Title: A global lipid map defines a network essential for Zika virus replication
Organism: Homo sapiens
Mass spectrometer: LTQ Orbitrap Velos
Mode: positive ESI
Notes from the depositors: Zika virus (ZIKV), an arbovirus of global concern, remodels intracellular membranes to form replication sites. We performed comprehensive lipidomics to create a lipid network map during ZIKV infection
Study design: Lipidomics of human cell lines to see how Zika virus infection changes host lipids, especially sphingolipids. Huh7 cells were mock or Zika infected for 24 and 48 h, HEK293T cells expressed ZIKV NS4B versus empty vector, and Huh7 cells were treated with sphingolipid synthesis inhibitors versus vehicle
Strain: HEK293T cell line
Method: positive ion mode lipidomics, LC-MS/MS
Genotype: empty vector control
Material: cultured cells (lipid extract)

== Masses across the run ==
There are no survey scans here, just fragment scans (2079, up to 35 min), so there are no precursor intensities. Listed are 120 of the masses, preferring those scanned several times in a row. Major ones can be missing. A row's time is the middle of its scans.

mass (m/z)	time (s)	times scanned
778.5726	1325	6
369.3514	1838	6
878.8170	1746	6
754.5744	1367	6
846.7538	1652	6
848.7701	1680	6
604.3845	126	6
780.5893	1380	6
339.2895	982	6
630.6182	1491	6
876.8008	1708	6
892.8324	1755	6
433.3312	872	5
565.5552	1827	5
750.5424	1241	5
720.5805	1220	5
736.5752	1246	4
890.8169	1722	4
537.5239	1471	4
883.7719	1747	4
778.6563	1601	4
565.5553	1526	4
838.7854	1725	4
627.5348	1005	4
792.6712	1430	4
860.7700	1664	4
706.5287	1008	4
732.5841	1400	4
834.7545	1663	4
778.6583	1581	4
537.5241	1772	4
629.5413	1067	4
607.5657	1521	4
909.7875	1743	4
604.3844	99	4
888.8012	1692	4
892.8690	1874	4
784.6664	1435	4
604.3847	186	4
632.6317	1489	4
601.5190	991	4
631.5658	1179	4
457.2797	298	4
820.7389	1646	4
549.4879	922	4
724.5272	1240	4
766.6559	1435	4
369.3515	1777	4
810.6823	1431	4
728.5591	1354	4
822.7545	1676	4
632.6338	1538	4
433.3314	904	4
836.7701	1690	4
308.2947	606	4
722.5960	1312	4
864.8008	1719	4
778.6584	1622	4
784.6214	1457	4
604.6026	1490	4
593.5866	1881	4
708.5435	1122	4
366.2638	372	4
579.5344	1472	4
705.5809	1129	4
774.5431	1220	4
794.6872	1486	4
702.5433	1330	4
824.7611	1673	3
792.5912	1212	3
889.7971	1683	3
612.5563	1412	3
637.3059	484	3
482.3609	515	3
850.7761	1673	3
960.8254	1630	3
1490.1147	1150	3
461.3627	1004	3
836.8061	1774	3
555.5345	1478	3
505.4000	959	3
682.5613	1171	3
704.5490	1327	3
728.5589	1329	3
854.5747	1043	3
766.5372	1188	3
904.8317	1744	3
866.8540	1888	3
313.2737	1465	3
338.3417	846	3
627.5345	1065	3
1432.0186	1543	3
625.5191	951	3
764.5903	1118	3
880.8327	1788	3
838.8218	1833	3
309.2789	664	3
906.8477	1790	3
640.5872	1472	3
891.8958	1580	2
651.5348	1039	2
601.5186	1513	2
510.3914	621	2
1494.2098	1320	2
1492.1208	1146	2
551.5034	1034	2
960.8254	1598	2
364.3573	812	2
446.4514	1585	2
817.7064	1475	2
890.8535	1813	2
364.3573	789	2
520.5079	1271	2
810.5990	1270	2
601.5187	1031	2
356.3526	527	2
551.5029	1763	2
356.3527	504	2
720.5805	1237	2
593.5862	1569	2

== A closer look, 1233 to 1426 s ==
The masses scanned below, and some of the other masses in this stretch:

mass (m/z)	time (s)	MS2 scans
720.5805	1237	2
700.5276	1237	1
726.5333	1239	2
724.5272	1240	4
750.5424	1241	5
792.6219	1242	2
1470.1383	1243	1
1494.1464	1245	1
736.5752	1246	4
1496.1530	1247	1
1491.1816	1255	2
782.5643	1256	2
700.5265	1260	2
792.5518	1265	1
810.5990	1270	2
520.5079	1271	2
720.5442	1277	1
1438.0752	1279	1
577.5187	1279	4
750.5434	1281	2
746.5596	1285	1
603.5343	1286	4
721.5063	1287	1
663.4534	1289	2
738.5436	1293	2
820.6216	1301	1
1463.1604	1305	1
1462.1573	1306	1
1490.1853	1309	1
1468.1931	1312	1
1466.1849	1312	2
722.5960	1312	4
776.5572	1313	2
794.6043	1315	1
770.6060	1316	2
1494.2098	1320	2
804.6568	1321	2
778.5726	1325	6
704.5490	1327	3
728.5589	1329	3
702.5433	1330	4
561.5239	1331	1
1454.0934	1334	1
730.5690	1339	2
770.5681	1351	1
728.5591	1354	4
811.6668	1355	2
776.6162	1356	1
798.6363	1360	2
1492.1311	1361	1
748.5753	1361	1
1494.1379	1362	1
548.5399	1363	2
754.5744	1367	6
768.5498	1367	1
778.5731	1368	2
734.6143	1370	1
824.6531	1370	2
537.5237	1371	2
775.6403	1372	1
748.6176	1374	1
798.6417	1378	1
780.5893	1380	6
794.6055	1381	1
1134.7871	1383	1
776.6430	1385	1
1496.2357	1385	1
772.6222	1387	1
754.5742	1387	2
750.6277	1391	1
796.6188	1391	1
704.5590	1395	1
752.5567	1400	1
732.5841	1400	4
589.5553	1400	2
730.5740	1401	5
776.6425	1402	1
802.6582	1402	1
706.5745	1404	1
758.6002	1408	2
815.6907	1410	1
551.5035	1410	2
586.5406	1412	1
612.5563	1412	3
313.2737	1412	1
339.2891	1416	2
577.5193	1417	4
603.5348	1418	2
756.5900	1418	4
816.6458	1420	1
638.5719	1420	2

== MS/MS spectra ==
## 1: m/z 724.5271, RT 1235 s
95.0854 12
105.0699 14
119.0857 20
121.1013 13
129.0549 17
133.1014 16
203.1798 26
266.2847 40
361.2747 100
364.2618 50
Composition C41H75NO7P+; not identified further. Likely class: Glycerophospholipids.
Assigned peaks:
- 95.0854 C7H11+
- 105.0699 C8H9+
- 119.0857 C9H11+
- 121.1013 C9H13+
- 129.0549 C6H9O3+
- 133.1014 C10H13+
- 203.1798 C15H23+
- 266.2847 C18H36N+
- 361.2747 C23H37O3+
- 364.2618 C18H39NO4P+

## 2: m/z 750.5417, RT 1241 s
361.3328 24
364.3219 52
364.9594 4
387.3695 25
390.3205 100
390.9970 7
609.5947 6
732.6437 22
Best ion formula, uncertain: C43H77NO7P+. This scan alone may not settle the call.

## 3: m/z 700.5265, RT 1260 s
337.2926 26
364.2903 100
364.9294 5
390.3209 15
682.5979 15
Composition C39H75NO7P+; not identified further. Likely class: Glycerophospholipids. This scan alone may not settle the call.

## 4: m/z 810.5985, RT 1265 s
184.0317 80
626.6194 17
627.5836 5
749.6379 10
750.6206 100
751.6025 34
Best ion formula, uncertain: C46H85NO8P+. This scan alone may not settle the call.
Assigned peaks:
- 627.5836 C39H80O3P+
- 751.6025 C45H84O6P+ loss of CHNO2

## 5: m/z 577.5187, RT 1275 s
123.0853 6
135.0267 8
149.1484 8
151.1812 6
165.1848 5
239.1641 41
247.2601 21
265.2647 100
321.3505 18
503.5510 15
Best ion formula, uncertain: C37H69O4+.

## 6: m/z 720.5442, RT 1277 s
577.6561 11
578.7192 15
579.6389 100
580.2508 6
Best ion formula, uncertain: C39H77NO8P+. What was isolated is the M+2 isotope of that ion.

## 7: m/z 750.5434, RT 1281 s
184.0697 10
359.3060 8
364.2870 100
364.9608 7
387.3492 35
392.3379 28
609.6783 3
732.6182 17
Best ion formula, uncertain: C43H77NO7P+. This scan alone may not settle the call.

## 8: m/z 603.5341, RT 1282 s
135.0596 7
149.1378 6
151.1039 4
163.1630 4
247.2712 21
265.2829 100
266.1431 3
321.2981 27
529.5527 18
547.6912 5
Best ion formula, uncertain: C39H71O4+. Much of the strong signal is not assigned to this ion.

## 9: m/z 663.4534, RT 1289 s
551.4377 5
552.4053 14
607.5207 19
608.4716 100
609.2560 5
Composition C42H64O4P+; not identified further. This scan alone may not settle the call. Much of the strong signal is not assigned to this ion.

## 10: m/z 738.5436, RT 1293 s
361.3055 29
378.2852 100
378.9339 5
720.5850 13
Best ion formula, uncertain: C42H77NO7P+.

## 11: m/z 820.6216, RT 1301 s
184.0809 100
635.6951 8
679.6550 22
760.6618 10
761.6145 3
Best ion formula, uncertain: C48H87NO7P+.

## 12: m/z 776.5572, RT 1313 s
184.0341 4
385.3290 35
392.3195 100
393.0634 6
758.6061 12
Composition C45H79NO7P+; not identified further. Likely class: Glycerophospholipids. This scan alone may not settle the call.

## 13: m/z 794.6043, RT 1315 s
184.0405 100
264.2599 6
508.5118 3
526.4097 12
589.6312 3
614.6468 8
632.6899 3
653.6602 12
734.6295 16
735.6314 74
Best ion formula, uncertain: C46H85NO7P+. This scan alone may not settle the call.

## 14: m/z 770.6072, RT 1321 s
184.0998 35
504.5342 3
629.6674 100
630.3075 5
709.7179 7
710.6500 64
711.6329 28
Best ion formula, uncertain: C44H85NO7P+. This scan alone may not settle the call. Much of the strong signal is not assigned to this ion.

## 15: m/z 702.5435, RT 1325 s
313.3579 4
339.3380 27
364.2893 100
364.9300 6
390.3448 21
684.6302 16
Best ion formula, uncertain: C39H77NO7P+. Likely class: Glycerophospholipids. This scan alone may not settle the call.

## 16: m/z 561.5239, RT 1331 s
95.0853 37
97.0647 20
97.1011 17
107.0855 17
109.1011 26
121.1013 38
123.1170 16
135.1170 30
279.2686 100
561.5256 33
Best ion formula, uncertain: C37H69O3+.
Assigned peaks:
- 95.0853 C7H11+
- 97.0647 C6H9O+
- 97.1011 C7H13+
- 107.0855 C8H11+
- 109.1011 C8H13+
- 121.1013 C9H13+
- 123.1170 C9H15+
- 135.1170 C10H15+
- 279.2686 C19H35O+
- 561.5256 C37H69O3+ (precursor)

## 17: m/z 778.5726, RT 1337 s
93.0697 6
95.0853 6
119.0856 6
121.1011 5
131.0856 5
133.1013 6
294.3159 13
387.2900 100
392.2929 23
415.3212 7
Composition C45H81NO7P+; not identified further. Likely class: Glycerophospholipids.
Assigned peaks:
- 93.0697 C7H9+
- 95.0853 C7H11+
- 119.0856 C9H11+
- 121.1011 C9H13+
- 131.0856 C10H11+
- 133.1013 C10H13+
- 294.3159 C20H40N+
- 387.2900 C25H39O3+
- 392.2929 C20H43NO4P+
- 415.3212 C27H43O3+

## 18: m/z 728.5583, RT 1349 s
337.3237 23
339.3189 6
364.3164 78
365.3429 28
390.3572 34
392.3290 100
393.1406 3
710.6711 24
Composition C41H79NO7P+; not identified further. Likely class: Glycerophospholipids.
Assigned peaks:
- 365.3429 C24H45O2+
- 390.3572 C22H48NO4+
- 392.3290 C21H47NO3P+

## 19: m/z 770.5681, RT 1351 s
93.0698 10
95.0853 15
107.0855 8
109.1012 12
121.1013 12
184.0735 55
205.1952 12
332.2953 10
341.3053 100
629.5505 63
Composition C43H81NO8P+; not identified further. Likely class: Glycerophospholipids.
Assigned peaks:
- 93.0698 C7H9+
- 95.0853 C7H11+
- 107.0855 C8H11+
- 109.1012 C8H13+
- 121.1013 C9H13+
- 184.0735 C5H15NO4P+
- 205.1952 C15H25+
- 332.2953 C22H38NO+
- 341.3053 C21H41O3+
- 629.5505 C41H73O4+

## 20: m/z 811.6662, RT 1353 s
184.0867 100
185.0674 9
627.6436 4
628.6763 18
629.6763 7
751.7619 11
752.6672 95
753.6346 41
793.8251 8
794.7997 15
Probably SM 42:3;O2, C47H91N2O6P, as [M+H]+. This scan alone may not settle the call.
Assigned peaks:
- 627.6436 C44H83O+
- 628.6763 C44H86N+
- 752.6672 C46H91NO4P+ loss of CHNO2

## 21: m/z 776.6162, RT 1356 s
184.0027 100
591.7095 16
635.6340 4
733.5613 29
Best ion formula, uncertain: C43H87NO8P+.

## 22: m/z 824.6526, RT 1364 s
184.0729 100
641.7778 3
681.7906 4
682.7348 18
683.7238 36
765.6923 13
ether phosphatidylcholine; PC O-40:4; C48H90NO7P; [M+H]+.
Assigned peaks:
- 184.0729 C5H15NO4P+

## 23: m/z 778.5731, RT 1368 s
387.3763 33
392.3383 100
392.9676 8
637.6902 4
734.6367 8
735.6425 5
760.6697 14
Best ion formula, uncertain: C45H81NO7P+.

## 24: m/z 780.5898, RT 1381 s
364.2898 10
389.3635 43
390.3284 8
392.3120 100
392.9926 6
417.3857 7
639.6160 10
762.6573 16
Best ion formula, uncertain: C45H83NO7P+.

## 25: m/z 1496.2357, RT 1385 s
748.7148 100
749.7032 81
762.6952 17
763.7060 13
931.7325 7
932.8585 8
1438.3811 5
Best ion formula, uncertain: C84H173N2O14P2+. Another ion of the same compound would help confirm this. Much of the strong signal is not assigned to this ion.

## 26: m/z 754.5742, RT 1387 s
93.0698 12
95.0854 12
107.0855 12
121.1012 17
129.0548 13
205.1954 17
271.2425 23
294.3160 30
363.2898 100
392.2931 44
Composition C43H81NO7P+; not identified further. Likely class: Glycerophospholipids.
Assigned peaks:
- 93.0698 C7H9+
- 95.0854 C7H11+
- 107.0855 C8H11+
- 121.1012 C9H13+
- 129.0548 C6H9O3+
- 205.1954 C15H25+
- 271.2425 C20H31+
- 294.3160 C20H40N+
- 363.2898 C23H39O3+
- 392.2931 C20H43NO4P+

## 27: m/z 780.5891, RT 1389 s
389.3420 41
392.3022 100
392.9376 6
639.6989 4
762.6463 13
Composition C45H83NO7P+; not identified further.

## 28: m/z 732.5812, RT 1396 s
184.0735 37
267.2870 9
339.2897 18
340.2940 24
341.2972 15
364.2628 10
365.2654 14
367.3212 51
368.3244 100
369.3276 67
Best ion formula, uncertain: C41H81NO7P+. Likely class: Glycerophospholipids. What was isolated is the M+2 isotope of that ion.

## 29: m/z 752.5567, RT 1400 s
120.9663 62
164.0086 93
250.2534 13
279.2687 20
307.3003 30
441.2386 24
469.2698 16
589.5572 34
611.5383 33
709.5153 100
Probably PE O-36:2, C41H80NO7P, as [M+Na]+. Another ion of the same compound would help confirm this.
Assigned peaks:
- 164.0086 C2H8NNaO4P+
- 250.2534 C17H32N+
- 279.2687 C19H35O+
- 307.3003 C21H39O+
- 441.2386 C21H39NaO6P+
- 469.2698 C23H43NaO6P+
- 589.5572 C39H73O3+
- 611.5383 C39H72NaO3+
- 709.5153 C39H75NaO7P+ loss of C2H5N

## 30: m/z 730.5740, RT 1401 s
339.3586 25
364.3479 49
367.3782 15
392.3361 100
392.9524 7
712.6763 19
Comes out with scan 29, and the two masses fit one molecule, C41H80NO7P, as [M+Na]+ there and [M+H]+ here. So this ion is probably C41H81NO7P+.

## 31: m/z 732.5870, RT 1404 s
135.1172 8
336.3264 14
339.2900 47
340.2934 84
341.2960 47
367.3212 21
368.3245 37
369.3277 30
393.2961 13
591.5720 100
Best ion formula, uncertain: C41H83NO7P+. Likely class: Glycerophospholipids.
Assigned peaks:
- 135.1172 C10H15+
- 336.3264 C22H42NO+
- 339.2900 C21H39O3+
- 367.3212 C23H43O3+
- 591.5720 C39H75O3+

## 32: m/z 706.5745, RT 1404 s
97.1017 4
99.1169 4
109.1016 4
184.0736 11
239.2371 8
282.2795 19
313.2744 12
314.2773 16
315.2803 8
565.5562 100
Composition C39H81NO7P+; not identified further. Likely class: Glycerophospholipids.
Assigned peaks:
- 184.0736 C5H15NO4P+
- 239.2371 C16H31O+
- 282.2795 C18H36NO+
- 313.2744 C19H37O3+
- 565.5562 C37H73O3+

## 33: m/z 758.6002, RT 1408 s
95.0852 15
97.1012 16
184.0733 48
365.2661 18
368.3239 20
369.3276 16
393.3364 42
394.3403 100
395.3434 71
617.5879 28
Small ions: 97.1012 C7H13+, 95.0852 C7H11+. Formula: undetermined. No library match.

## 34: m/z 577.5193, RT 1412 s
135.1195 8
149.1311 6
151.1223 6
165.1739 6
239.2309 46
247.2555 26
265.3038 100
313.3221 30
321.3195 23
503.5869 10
Best ion formula, uncertain: C37H69O4+. Much of the strong signal is not assigned to this ion.

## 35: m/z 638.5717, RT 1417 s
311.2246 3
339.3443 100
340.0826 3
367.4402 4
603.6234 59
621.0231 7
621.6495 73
Composition C39H76NO5+; not identified further. This scan alone may not settle the call. Much of the strong signal is not assigned to this ion.

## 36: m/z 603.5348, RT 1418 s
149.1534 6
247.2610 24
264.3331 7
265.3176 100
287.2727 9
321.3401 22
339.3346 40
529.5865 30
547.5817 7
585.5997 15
Best ion formula, uncertain: C39H71O4+. Much of the strong signal is not assigned to this ion.

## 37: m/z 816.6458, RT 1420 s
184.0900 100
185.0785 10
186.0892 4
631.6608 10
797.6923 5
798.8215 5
Best ion formula, uncertain: C46H91NO8P+.

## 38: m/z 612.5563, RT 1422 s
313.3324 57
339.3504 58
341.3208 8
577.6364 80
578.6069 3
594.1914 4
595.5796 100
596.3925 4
Best ion formula, uncertain: C37H74NO5+. Much of the strong signal is not assigned to this ion.

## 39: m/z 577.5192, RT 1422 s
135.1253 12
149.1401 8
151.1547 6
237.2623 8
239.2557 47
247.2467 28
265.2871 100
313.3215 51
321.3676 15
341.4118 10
Composition C37H69O4+; not identified further. This scan alone may not settle the call.

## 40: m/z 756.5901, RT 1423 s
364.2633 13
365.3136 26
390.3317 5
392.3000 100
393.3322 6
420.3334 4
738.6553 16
Best ion formula, uncertain: C43H83NO7P+.

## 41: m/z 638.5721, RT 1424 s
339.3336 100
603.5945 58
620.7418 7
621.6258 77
Reads as inorganic or metal-containing ion.

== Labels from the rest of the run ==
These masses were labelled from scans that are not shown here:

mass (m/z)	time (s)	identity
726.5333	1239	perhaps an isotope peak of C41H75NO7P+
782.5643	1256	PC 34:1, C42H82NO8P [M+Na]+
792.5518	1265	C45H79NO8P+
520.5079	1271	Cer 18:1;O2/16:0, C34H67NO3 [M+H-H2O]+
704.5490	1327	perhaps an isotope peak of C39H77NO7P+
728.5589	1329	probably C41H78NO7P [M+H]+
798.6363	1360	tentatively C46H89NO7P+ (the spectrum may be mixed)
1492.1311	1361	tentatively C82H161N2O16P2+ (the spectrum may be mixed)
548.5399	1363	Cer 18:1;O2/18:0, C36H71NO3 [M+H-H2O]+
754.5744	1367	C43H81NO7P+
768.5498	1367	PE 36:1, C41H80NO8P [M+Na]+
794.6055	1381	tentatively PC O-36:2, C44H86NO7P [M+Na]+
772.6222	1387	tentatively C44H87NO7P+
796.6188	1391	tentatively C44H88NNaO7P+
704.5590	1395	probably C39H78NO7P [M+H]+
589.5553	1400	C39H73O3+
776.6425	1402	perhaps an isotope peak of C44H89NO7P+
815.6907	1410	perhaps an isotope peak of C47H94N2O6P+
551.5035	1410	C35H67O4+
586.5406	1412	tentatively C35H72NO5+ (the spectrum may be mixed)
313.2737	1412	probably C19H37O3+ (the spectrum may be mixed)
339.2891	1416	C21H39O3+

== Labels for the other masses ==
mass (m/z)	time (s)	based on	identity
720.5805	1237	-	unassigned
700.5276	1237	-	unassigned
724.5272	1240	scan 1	C41H75NO7P+
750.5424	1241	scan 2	tentatively C43H77NO7P+
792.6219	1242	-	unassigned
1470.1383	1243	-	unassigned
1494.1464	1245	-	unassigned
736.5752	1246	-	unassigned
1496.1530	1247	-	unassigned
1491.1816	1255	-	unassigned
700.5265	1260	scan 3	probably C39H75NO7P+
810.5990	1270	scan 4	tentatively C46H85NO8P+
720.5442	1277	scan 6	perhaps an isotope peak of C39H77NO8P+
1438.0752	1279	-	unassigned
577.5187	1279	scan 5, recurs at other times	tentatively C37H69O4+ (perhaps background, or a peak's tail)
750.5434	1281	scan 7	tentatively C43H77NO7P+
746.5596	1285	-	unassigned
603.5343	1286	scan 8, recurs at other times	tentatively C39H71O4+ (the spectrum may be mixed) (perhaps background, or a peak's tail)
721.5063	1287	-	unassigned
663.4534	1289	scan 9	probably C42H64O4P+ (the spectrum may be mixed)
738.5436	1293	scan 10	tentatively C42H77NO7P+
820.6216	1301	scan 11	tentatively C48H87NO7P+
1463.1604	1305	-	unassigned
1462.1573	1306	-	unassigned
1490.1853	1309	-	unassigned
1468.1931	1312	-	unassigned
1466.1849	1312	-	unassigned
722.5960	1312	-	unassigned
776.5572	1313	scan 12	probably C45H79NO7P+
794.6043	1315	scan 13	tentatively C46H85NO7P+
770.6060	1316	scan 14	tentatively C44H85NO7P+ (the spectrum may be mixed)
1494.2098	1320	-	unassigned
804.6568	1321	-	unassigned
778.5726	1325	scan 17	C45H81NO7P+
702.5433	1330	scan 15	tentatively C39H77NO7P+
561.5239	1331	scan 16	tentatively C37H69O3+
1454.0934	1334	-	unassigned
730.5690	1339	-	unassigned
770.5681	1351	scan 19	C43H81NO8P+
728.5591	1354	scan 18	C41H79NO7P+
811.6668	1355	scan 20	likely SM 42:3;O2, C47H91N2O6P [M+H]+
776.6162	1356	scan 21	tentatively C43H87NO8P+
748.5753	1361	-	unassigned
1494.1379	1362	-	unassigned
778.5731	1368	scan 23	tentatively C45H81NO7P+
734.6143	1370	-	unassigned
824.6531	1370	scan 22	PC O-40:4, C48H90NO7P [M+H]+
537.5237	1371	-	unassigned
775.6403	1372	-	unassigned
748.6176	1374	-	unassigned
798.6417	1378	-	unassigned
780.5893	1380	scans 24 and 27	tentatively C45H83NO7P+
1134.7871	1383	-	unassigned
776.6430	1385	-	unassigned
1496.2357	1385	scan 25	tentatively C84H173N2O14P2+ (the spectrum may be mixed)
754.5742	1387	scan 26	C43H81NO7P+
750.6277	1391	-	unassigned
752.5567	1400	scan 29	likely PE O-36:2, C41H80NO7P [M+Na]+
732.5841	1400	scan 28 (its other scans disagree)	perhaps an isotope peak of C41H81NO7P+
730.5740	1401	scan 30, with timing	probably [M+H]+ of the molecule that gives 752.5567 (likely PE O-36:2)
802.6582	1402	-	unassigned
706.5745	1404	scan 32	C39H81NO7P+
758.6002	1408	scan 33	unassigned
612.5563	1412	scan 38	tentatively C37H74NO5+ (the spectrum may be mixed)
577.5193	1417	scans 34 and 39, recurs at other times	tentatively C37H69O4+ (the spectrum may be mixed) (perhaps background, or a peak's tail)
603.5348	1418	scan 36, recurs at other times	tentatively C39H71O4+ (the spectrum may be mixed) (perhaps background, or a peak's tail)
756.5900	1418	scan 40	tentatively C43H83NO7P+
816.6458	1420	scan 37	tentatively C46H91NO8P+
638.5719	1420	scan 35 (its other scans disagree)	probably C39H76NO5+ (the spectrum may be mixed)

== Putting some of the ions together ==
- At 1400 s, 2 masses probably come from one molecule, likely PE O-36:2 (C41H80NO7P): 752.5567 [M+Na]+ and 730.5740 [M+H]+.